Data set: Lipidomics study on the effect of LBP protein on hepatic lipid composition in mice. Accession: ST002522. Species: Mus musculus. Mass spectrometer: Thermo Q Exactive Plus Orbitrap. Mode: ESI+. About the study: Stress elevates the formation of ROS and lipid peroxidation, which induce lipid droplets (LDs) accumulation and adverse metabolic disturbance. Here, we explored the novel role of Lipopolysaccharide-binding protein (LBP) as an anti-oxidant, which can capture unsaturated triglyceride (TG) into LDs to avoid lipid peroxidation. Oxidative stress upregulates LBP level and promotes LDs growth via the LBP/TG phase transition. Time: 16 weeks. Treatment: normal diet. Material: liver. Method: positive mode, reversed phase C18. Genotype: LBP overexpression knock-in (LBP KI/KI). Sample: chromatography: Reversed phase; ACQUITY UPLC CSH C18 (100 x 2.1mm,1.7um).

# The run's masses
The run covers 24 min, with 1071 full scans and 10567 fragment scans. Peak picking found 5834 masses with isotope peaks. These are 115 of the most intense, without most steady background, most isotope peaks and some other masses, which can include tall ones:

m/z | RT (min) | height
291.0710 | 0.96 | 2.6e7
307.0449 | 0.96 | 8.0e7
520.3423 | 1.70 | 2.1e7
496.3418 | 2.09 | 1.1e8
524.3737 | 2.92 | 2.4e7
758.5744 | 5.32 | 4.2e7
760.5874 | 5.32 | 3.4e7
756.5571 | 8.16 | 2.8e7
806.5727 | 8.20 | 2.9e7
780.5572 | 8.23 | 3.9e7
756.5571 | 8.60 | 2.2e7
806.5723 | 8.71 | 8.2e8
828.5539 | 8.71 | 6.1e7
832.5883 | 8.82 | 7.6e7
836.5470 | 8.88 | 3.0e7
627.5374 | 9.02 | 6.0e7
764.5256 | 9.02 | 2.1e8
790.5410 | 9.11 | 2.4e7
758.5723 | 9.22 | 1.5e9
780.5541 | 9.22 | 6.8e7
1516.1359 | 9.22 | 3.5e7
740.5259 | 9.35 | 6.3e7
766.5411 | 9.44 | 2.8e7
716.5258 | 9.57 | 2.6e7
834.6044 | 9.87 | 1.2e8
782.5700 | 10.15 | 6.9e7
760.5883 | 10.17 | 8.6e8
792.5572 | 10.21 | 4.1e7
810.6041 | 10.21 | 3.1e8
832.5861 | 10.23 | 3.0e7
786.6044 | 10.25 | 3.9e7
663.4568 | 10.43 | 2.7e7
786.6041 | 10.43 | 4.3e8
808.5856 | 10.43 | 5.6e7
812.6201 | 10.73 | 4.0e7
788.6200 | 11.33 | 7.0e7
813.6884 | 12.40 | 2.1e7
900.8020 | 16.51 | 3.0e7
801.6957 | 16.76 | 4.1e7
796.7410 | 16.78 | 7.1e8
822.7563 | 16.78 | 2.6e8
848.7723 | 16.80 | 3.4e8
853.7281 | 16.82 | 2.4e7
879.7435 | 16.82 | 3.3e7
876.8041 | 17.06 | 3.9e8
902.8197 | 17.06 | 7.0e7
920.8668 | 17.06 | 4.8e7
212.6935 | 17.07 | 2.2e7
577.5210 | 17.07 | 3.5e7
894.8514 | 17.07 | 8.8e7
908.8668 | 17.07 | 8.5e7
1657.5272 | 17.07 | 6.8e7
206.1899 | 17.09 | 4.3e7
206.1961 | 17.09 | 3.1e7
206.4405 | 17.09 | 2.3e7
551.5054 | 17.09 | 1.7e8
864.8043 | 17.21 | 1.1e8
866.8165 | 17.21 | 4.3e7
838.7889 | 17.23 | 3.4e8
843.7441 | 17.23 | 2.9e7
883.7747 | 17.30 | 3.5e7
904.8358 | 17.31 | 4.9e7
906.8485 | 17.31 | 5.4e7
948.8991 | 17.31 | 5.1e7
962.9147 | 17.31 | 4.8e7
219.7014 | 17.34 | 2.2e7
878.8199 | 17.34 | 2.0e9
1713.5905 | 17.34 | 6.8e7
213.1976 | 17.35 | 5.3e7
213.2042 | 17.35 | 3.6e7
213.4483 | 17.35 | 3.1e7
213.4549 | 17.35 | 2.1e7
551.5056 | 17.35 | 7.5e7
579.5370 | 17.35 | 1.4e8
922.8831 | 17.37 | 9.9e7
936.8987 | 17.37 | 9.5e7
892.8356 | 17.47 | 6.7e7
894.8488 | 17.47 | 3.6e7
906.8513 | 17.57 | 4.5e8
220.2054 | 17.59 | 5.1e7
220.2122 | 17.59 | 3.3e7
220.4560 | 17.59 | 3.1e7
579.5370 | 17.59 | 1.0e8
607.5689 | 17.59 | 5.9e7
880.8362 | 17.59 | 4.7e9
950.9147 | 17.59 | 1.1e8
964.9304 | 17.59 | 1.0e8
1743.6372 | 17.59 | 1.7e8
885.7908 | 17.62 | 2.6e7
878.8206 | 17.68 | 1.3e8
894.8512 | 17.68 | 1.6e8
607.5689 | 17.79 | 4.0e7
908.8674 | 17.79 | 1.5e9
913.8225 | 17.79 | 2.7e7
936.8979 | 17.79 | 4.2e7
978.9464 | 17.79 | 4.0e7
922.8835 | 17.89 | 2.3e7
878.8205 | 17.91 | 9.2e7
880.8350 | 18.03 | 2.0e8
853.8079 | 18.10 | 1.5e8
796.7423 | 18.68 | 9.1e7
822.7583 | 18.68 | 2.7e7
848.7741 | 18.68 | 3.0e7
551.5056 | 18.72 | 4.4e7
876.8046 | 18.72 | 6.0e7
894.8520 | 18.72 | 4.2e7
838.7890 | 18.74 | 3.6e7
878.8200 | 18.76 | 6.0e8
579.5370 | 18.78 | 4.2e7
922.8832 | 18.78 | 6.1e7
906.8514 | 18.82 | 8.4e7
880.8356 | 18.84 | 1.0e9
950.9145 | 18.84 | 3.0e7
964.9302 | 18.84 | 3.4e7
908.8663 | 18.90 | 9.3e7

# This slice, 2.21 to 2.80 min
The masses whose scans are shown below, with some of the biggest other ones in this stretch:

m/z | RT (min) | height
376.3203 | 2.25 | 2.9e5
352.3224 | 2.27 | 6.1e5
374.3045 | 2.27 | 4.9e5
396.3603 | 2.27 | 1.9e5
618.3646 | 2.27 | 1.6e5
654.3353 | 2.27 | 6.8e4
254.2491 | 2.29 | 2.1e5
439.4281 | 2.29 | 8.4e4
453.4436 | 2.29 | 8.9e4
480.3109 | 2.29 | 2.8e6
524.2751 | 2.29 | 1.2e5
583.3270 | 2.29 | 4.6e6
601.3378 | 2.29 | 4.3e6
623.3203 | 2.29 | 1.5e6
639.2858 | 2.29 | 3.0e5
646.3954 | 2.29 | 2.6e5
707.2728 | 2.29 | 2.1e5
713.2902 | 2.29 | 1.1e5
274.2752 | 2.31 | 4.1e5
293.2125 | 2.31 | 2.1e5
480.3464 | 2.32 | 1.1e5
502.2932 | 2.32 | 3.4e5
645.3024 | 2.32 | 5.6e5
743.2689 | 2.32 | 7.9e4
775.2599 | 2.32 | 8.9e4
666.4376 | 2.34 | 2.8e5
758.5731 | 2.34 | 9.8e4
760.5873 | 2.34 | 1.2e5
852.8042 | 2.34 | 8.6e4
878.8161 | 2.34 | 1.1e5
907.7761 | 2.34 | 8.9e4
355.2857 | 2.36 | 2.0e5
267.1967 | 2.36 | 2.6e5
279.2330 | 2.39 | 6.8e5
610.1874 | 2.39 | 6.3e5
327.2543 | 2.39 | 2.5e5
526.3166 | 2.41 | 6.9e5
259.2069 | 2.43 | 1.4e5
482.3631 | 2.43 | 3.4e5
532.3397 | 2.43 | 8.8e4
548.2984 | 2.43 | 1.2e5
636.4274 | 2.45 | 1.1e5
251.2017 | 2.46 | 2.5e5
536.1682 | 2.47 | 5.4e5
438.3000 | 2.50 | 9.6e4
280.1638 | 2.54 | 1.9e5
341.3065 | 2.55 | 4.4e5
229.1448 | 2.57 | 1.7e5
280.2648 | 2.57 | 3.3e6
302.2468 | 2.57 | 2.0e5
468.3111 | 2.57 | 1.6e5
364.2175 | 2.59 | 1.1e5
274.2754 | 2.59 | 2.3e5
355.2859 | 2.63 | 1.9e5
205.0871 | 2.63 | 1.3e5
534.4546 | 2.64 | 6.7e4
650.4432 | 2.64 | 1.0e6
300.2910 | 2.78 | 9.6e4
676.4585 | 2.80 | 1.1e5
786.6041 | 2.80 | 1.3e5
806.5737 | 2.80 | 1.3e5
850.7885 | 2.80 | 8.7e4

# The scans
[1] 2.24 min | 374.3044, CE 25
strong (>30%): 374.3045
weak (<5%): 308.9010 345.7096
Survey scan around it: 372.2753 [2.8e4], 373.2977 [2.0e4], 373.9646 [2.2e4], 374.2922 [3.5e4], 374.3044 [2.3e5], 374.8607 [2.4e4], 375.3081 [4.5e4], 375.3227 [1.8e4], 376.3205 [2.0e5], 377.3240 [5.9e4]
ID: Composition C22H41NNaO2+; not identified further. This ion alone may not settle the call.

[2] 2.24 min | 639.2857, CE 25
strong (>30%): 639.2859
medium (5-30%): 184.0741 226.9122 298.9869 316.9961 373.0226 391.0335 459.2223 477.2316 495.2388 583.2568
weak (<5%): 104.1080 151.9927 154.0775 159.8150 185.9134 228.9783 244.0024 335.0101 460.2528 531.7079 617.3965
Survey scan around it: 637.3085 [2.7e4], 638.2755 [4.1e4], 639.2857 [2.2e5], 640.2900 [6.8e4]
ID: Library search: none. Formula: undetermined. Precursor loses C6H12O6 to 459.2223. Low-mass fragments fit 104.1080 C5H14NO+.

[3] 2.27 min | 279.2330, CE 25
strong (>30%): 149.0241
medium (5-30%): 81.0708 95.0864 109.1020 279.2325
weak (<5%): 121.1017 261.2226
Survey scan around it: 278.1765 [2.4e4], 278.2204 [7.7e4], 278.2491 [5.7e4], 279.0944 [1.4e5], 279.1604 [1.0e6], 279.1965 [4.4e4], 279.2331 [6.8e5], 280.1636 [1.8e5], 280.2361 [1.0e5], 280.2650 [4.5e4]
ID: Composition C18H31O2+; not identified further. Much of the strong signal is not assigned to this ion. The spectrum may be mixed.

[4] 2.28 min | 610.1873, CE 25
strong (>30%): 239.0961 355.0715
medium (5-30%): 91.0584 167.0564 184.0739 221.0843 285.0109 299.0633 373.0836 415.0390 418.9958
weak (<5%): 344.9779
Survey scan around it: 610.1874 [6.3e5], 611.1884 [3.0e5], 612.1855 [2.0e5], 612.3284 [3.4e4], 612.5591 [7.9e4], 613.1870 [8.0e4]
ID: Likely siloxane background ion. Confidence 0.95.

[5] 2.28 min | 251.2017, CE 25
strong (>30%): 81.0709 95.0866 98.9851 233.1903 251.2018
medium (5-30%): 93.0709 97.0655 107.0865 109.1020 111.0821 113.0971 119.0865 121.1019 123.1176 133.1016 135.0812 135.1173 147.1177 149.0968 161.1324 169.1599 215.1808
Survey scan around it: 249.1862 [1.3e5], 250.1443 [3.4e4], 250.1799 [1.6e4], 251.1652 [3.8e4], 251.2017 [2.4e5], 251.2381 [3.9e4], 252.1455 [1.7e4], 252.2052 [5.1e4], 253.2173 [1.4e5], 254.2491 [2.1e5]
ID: Composition C16H27O2+; not identified further. Confidence 1.00.
Peak assignments:
  m/z 81.0709 C6H9+
  m/z 93.0709 C7H9+
  m/z 95.0866 C7H11+
  m/z 97.0655 C6H9O+
  m/z 107.0865 C8H11+
  m/z 109.1020 C8H13+
  m/z 111.0821 C7H11O+
  m/z 113.0971 C7H13O+
  m/z 119.0865 C9H11+
  m/z 121.1019 C9H13+
  m/z 123.1176 C9H15+
  m/z 133.1016 C10H13+
  m/z 135.0812 C9H11O+
  m/z 135.1173 C10H15+
  m/z 147.1177 C11H15+
  m/z 149.0968 C10H13O+
  m/z 169.1599 C11H21O+ loss of C5H6O
  m/z 215.1808 C16H23+ loss of 2 H2O
  m/z 251.2018 C16H27O2+ (precursor)

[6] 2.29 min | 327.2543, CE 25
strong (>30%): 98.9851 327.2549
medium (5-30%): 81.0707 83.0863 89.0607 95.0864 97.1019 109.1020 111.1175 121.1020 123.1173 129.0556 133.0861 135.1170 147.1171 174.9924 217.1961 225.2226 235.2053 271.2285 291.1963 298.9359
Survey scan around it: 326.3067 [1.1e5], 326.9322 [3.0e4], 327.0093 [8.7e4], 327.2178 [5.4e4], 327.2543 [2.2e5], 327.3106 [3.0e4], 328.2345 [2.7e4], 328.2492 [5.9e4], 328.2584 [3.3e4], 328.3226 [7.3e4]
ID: Composition C19H35O4+; not identified further. This scan alone may not settle the call. The spectrum may be mixed.

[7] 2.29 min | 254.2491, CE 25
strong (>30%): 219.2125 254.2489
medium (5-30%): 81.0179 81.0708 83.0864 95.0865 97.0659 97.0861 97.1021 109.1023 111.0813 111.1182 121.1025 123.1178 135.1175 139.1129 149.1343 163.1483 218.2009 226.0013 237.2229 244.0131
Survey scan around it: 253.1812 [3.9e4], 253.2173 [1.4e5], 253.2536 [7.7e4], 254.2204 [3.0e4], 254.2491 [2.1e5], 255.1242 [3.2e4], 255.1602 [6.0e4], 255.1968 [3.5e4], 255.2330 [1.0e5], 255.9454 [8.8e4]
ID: Composition C16H32NO+; not identified further. Confidence 0.96.
Peak assignments:
  m/z 81.0708 C6H9+
  m/z 83.0864 C6H11+
  m/z 95.0865 C7H11+
  m/z 97.0659 C6H9O+
  m/z 97.1021 C7H13+
  m/z 109.1023 C8H13+
  m/z 111.0813 C7H11O+
  m/z 111.1182 C8H15+
  m/z 121.1025 C9H13+
  m/z 123.1178 C9H15+
  m/z 135.1175 C10H15+
  m/z 139.1129 C9H15O+
  m/z 219.2125 C16H27+ loss of H2O + NH3
  m/z 237.2229 C16H29O+ loss of NH3
  m/z 254.2489 C16H32NO+ (precursor)

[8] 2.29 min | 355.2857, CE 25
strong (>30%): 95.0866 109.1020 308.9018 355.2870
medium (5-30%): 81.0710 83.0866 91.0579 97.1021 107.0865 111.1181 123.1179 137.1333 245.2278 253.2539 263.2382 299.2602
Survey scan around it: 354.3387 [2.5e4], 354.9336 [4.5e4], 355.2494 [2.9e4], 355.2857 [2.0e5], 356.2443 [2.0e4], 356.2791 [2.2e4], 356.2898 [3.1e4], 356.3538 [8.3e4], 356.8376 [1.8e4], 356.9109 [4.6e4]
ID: Composition C21H39O4+; not identified further. Confidence 0.99.
Peak assignments:
  m/z 81.0710 C6H9+
  m/z 83.0866 C6H11+
  m/z 95.0866 C7H11+
  m/z 97.1021 C7H13+
  m/z 107.0865 C8H11+
  m/z 109.1020 C8H13+
  m/z 111.1181 C8H15+
  m/z 123.1179 C9H15+
  m/z 137.1333 C10H17+
  m/z 245.2278 C18H29+
  m/z 253.2539 C17H33O+
  m/z 263.2382 C18H31O+ loss of C3H8O3
  m/z 299.2602 C18H35O3+ loss of C3H4O
  m/z 355.2870 C21H39O4+ (precursor)

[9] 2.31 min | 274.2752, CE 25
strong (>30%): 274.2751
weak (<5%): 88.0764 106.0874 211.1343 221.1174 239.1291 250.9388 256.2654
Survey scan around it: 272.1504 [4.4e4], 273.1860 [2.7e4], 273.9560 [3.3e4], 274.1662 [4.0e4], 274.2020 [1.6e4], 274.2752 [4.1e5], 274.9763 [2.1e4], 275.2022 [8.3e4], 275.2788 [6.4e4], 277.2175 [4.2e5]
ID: Composition C16H36NO2+; not identified further.

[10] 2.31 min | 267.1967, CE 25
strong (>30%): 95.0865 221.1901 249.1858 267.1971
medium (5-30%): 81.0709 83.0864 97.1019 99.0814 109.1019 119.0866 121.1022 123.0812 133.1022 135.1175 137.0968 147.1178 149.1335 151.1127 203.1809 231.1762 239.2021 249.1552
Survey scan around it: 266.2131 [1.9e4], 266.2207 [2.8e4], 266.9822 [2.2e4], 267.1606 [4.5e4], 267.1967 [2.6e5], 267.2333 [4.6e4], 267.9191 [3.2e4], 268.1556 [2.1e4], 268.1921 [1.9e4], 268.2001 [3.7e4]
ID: Composition C16H27O3+; not identified further. Confidence 1.00.
Peak assignments:
  m/z 81.0709 C6H9+
  m/z 83.0864 C6H11+
  m/z 95.0865 C7H11+
  m/z 97.1019 C7H13+
  m/z 99.0814 C6H11O+
  m/z 109.1019 C8H13+
  m/z 119.0866 C9H11+
  m/z 121.1022 C9H13+
  m/z 123.0812 C8H11O+
  m/z 133.1022 C10H13+
  m/z 135.1175 C10H15+
  m/z 137.0968 C9H13O+
  m/z 147.1178 C11H15+
  m/z 149.1335 C11H17+
  m/z 151.1127 C10H15O+
  m/z 203.1809 C15H23+ loss of CH2O2 + H2O
  m/z 231.1762 C16H23O+ loss of 2 H2O
  m/z 239.2021 C15H27O2+ loss of CO
  m/z 267.1971 C16H27O3+ (precursor)

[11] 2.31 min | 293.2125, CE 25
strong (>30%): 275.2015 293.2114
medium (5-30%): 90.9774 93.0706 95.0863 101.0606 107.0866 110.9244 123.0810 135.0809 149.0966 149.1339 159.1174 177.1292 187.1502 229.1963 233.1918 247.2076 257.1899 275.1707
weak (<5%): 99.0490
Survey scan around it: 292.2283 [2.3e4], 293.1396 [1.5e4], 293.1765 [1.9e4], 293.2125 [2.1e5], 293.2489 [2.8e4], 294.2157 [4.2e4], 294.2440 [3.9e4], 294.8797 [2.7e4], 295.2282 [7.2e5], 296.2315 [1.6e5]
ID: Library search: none. Formula: undetermined. Precursor loses CH2O2 to 247.2076, C2H4O2 to 233.1918, CH2O2 + H2O to 229.1963. Low-mass fragments fit 149.1339 C11H17+, 107.0866 C8H11+, 101.0606 C5H9O2+, 95.0863 C7H11+, 93.0706 C7H9+.

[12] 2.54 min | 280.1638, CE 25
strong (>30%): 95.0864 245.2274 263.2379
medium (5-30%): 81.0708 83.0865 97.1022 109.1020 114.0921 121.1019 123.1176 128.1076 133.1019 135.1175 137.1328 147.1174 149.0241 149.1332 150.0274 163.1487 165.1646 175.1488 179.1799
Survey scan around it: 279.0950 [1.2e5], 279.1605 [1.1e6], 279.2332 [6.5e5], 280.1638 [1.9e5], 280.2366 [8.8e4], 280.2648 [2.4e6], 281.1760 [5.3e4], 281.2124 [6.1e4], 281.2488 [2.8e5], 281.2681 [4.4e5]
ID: Ion C16H23O4+, likely [M+H]+ of C16H22O4; structure open. The selected precursor is its M+1 isotope peak. Confidence 0.93. The spectrum may be mixed.

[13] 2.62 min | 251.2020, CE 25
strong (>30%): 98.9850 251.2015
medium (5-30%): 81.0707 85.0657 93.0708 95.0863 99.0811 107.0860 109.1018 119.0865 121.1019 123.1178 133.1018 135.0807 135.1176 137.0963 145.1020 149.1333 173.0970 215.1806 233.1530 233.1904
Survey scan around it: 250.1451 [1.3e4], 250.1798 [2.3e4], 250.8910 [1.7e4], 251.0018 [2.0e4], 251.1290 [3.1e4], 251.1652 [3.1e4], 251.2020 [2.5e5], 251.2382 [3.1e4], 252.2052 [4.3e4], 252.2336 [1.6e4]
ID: Composition C16H27O2+; not identified further. Confidence 1.00.
Peak assignments:
  m/z 81.0707 C6H9+
  m/z 85.0657 C5H9O+
  m/z 93.0708 C7H9+
  m/z 95.0863 C7H11+
  m/z 99.0811 C6H11O+
  m/z 107.0860 C8H11+
  m/z 109.1018 C8H13+
  m/z 119.0865 C9H11+
  m/z 121.1019 C9H13+
  m/z 123.1178 C9H15+
  m/z 133.1018 C10H13+
  m/z 135.0807 C9H11O+
  m/z 135.1176 C10H15+
  m/z 137.0963 C9H13O+
  m/z 149.1333 C11H17+
  m/z 215.1806 C16H23+ loss of 2 H2O
  m/z 251.2015 C16H27O2+ (precursor)

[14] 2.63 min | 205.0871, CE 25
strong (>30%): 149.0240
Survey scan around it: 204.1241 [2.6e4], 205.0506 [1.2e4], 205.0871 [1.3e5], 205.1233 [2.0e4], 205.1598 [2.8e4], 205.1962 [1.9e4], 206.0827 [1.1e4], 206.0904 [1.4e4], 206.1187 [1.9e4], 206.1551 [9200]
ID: Composition C12H13O3+; not identified further. Confidence 1.00.
Peak assignments:
  m/z 149.0240 C8H5O3+ loss of C4H8

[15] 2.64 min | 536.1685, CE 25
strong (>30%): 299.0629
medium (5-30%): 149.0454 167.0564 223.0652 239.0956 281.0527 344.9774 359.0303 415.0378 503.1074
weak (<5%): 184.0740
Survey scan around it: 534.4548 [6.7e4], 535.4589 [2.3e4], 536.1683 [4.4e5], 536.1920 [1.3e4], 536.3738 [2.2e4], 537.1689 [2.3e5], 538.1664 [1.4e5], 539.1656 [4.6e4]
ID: Likely siloxane background ion. Confidence 0.95.

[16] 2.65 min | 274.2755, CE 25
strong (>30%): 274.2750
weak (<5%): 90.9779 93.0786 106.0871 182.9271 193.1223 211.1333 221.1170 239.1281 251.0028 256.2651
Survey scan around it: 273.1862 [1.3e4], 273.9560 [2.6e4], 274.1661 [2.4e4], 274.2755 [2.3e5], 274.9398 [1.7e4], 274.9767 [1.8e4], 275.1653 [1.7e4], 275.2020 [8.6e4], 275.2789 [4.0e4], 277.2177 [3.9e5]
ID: Composition C16H36NO2+; not identified further.

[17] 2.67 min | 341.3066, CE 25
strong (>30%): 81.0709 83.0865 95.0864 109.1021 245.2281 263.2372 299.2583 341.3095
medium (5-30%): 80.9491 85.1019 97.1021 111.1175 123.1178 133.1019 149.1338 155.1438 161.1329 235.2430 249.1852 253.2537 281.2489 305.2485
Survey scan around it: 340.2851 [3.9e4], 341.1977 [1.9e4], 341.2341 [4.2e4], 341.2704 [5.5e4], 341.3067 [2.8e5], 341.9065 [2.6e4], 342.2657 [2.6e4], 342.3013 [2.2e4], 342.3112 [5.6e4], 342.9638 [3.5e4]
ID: Ion C21H41O3+, likely [M+H]+ of C21H40O3; structure open. Confidence 0.82.
Peak assignments:
  m/z 81.0709 C6H9+
  m/z 83.0865 C6H11+
  m/z 85.1019 C6H13+
  m/z 95.0864 C7H11+
  m/z 97.1021 C7H13+
  m/z 109.1021 C8H13+
  m/z 111.1175 C8H15+
  m/z 123.1178 C9H15+
  m/z 133.1019 C10H13+
  m/z 149.1338 C11H17+
  m/z 155.1438 C10H19O+
  m/z 161.1329 C12H17+
  m/z 245.2281 C18H29+
  m/z 281.2489 C18H33O2+ loss of C3H8O
  m/z 341.3095 C21H41O3+ (precursor)

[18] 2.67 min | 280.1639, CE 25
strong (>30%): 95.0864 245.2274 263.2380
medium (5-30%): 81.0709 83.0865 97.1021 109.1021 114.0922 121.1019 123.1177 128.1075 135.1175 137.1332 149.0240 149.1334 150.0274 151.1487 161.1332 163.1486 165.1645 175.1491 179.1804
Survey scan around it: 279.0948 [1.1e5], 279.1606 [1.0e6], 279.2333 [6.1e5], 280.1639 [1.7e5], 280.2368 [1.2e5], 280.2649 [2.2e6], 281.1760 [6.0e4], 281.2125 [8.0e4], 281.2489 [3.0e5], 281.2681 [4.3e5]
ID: Composition C16H23O4+; not identified further. Confidence 0.97. Likely class: Benzene and substituted derivatives. The selected precursor is its M+1 isotope peak. The spectrum may be mixed.

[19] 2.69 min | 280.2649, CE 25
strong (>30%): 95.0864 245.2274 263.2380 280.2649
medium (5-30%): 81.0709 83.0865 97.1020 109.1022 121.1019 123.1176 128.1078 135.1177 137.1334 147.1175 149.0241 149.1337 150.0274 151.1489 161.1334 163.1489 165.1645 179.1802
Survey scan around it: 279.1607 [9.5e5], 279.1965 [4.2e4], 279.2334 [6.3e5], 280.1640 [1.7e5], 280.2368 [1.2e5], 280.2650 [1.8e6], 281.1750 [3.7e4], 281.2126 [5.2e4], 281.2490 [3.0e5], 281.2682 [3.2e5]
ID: Composition C18H34NO+; not identified further. Confidence 1.00.
Peak assignments:
  m/z 81.0709 C6H9+
  m/z 83.0865 C6H11+
  m/z 95.0864 C7H11+
  m/z 97.1020 C7H13+
  m/z 109.1022 C8H13+
  m/z 121.1019 C9H13+
  m/z 123.1176 C9H15+
  m/z 128.1078 C7H14NO+
  m/z 135.1177 C10H15+
  m/z 137.1334 C10H17+
  m/z 147.1175 C11H15+
  m/z 149.1337 C11H17+
  m/z 151.1489 C11H19+
  m/z 163.1489 C12H19+
  m/z 165.1645 C12H21+
  m/z 179.1802 C13H23+
  m/z 280.2649 C18H34NO+ (precursor)

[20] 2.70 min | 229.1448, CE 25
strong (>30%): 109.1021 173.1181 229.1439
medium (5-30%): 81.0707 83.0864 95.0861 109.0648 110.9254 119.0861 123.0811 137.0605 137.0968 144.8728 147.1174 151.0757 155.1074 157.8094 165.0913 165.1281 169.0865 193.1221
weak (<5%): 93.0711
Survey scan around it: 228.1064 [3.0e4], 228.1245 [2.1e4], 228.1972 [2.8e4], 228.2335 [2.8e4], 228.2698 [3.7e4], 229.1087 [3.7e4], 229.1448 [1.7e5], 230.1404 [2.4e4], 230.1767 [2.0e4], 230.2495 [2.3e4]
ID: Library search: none. Ranked ion formulas (unconfirmed): C12H21O4+, score 0.77. The first would be C12H20O4 as [M+H]+. If C12H21O4+: assigned product ions: 173.1181 C9H17O3+, 169.0865 C9H13O3+, 165.1281 C11H17O+, 155.1074 C9H15O2+, 147.1174 C11H15+, 137.0968 C9H13O+, 123.0811 C8H11O+, 119.0861 C9H11+, 109.1021 C8H13+, 109.0648 C7H9O+, 95.0861 C7H11+, 93.0711 C7H9+, 83.0864 C6H11+, 81.0707 C6H9+.

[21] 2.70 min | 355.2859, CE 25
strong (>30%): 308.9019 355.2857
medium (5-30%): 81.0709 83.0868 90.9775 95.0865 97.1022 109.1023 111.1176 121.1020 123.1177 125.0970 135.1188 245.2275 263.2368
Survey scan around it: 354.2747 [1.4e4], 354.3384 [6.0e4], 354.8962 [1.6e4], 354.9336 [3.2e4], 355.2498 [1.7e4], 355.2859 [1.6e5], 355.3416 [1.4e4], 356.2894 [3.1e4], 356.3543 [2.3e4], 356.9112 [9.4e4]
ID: Composition C21H39O4+; not identified further. Confidence 0.99.
Peak assignments:
  m/z 81.0709 C6H9+
  m/z 83.0868 C6H11+
  m/z 95.0865 C7H11+
  m/z 97.1022 C7H13+
  m/z 109.1023 C8H13+
  m/z 111.1176 C8H15+
  m/z 121.1020 C9H13+
  m/z 123.1177 C9H15+
  m/z 125.0970 C8H13O+
  m/z 135.1188 C10H15+
  m/z 245.2275 C18H29+
  m/z 355.2857 C21H39O4+ (precursor)

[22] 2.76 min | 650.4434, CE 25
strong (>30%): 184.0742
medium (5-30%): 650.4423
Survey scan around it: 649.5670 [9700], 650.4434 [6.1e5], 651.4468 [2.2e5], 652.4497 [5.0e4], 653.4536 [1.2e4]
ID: Tentatively the lipid PC 25:1;O (C33H64NO9P, [M+H]+). Confidence 0.54.
Peak assignments:
  m/z 184.0742 C5H15NO4P+
  m/z 650.4423 C33H65NO9P+ (precursor)

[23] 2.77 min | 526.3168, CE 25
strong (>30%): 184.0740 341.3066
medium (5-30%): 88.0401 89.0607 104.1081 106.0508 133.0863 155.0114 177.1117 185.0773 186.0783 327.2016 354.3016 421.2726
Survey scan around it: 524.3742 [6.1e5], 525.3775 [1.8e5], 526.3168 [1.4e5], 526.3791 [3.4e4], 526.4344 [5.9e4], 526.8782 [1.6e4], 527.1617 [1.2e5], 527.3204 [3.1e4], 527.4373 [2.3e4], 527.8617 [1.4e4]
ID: Tentatively the lipid LPS 18:0 (C24H48NO9P, [M+H]+). Confidence 0.87.
Peak assignments:
  m/z 88.0401 C3H6NO2+
  m/z 89.0607 C4H9O2+
  m/z 104.1081 C5H14NO+
  m/z 106.0508 C3H8NO3+
  m/z 133.0863 C6H13O3+
  m/z 155.0114 C3H8O5P+
  m/z 184.0740 C5H15NO4P+
  m/z 341.3066 C21H41O3+

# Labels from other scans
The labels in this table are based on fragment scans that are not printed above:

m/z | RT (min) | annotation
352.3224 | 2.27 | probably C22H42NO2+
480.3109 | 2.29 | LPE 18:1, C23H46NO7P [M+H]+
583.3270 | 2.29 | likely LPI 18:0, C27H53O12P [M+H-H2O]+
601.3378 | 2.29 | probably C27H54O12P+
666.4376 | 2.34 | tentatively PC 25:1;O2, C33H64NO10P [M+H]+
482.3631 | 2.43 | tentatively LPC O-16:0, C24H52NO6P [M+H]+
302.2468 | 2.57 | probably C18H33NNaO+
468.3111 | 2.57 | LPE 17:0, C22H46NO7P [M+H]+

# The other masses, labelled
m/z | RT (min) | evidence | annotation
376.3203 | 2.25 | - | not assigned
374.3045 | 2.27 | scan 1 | probably C22H41NNaO2+
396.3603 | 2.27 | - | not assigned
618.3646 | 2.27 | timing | probably [M+NH4]+ of the molecule that gives 583.3270 (likely LPI 18:0)
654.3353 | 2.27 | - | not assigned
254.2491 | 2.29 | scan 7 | C16H32NO+
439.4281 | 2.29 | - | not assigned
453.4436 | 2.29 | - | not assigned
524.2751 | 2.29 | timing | probably [M+2Na-H]+ of the molecule that gives 480.3109 (LPE 18:1)
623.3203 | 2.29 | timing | probably [M+Na]+ of the molecule that gives 601.3378 (C27H53O12P)
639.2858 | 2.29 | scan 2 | not assigned
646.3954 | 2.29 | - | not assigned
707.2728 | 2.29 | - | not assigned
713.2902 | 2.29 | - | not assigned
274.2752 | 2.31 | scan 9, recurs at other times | probably C16H36NO2+ (perhaps background, or a peak's tail)
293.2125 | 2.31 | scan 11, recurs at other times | not assigned (perhaps background, or a peak's tail)
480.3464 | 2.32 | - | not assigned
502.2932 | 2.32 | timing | probably [M+Na]+ of the molecule that gives 480.3109 (LPE 18:1)
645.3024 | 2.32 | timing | probably [M+2Na-H]+ of the molecule that gives 583.3270 (likely LPI 18:0)
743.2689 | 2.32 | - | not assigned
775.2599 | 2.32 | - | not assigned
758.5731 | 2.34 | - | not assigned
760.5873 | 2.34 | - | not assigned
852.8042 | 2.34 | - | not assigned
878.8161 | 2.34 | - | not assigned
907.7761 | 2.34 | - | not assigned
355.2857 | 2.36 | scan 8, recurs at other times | C21H39O4+ (perhaps background, or a peak's tail)
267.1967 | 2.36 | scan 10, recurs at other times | C16H27O3+ (perhaps background, or a peak's tail)
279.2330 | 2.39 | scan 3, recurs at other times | probably C18H31O2+ (the spectrum may be mixed) (perhaps background, or a peak's tail)
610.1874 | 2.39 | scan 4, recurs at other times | probably a siloxane background ion (perhaps background, or a peak's tail)
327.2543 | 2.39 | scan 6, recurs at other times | probably C19H35O4+ (the spectrum may be mixed) (perhaps background, or a peak's tail)
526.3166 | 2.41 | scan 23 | tentatively LPS 18:0, C24H48NO9P [M+H]+
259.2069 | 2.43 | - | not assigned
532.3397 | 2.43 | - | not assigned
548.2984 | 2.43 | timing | probably [M+Na]+ of the molecule that gives 526.3166 (tentatively LPS 18:0)
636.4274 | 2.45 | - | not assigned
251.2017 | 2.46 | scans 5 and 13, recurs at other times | C16H27O2+ (perhaps background, or a peak's tail)
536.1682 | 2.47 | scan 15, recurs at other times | probably a siloxane background ion (perhaps background, or a peak's tail)
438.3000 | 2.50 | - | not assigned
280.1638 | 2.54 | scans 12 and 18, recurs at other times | perhaps an isotope peak of C16H23O4+ (perhaps background, or a peak's tail)
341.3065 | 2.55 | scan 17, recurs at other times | probably C21H40O3 [M+H]+ (perhaps background, or a peak's tail)
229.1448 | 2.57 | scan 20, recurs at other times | not assigned (perhaps background, or a peak's tail)
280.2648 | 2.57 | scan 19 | C18H34NO+
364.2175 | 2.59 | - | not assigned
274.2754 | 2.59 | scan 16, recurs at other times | probably C16H36NO2+ (perhaps background, or a peak's tail)
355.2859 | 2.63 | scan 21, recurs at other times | C21H39O4+ (perhaps background, or a peak's tail)
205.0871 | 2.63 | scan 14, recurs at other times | C12H13O3+ (perhaps background, or a peak's tail)
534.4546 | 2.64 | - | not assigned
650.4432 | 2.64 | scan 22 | tentatively PC 25:1;O, C33H64NO9P [M+H]+
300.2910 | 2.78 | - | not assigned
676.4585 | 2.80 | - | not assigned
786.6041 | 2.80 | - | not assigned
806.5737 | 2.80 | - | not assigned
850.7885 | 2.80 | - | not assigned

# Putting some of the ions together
- At 2.29 min, 3 masses probably come from one molecule, LPE 18:1 (C23H46NO7P): 480.3109 [M+H]+, 502.2932 [M+Na]+ and 524.2751 [M+2Na-H]+.
- At 2.29 min, 3 masses probably come from one molecule, likely LPI 18:0 (C27H53O12P): 583.3270 [M+H-H2O]+, 618.3646 [M+NH4]+ and 645.3024 [M+2Na-H]+.
- At 2.29 min, 2 masses probably come from one molecule, C27H53O12P: 601.3378 [M+H]+ and 623.3203 [M+Na]+.
- At 2.41 min, 2 masses probably come from one molecule, tentatively LPS 18:0 (C24H48NO9P): 526.3166 [M+H]+ and 548.2984 [M+Na]+.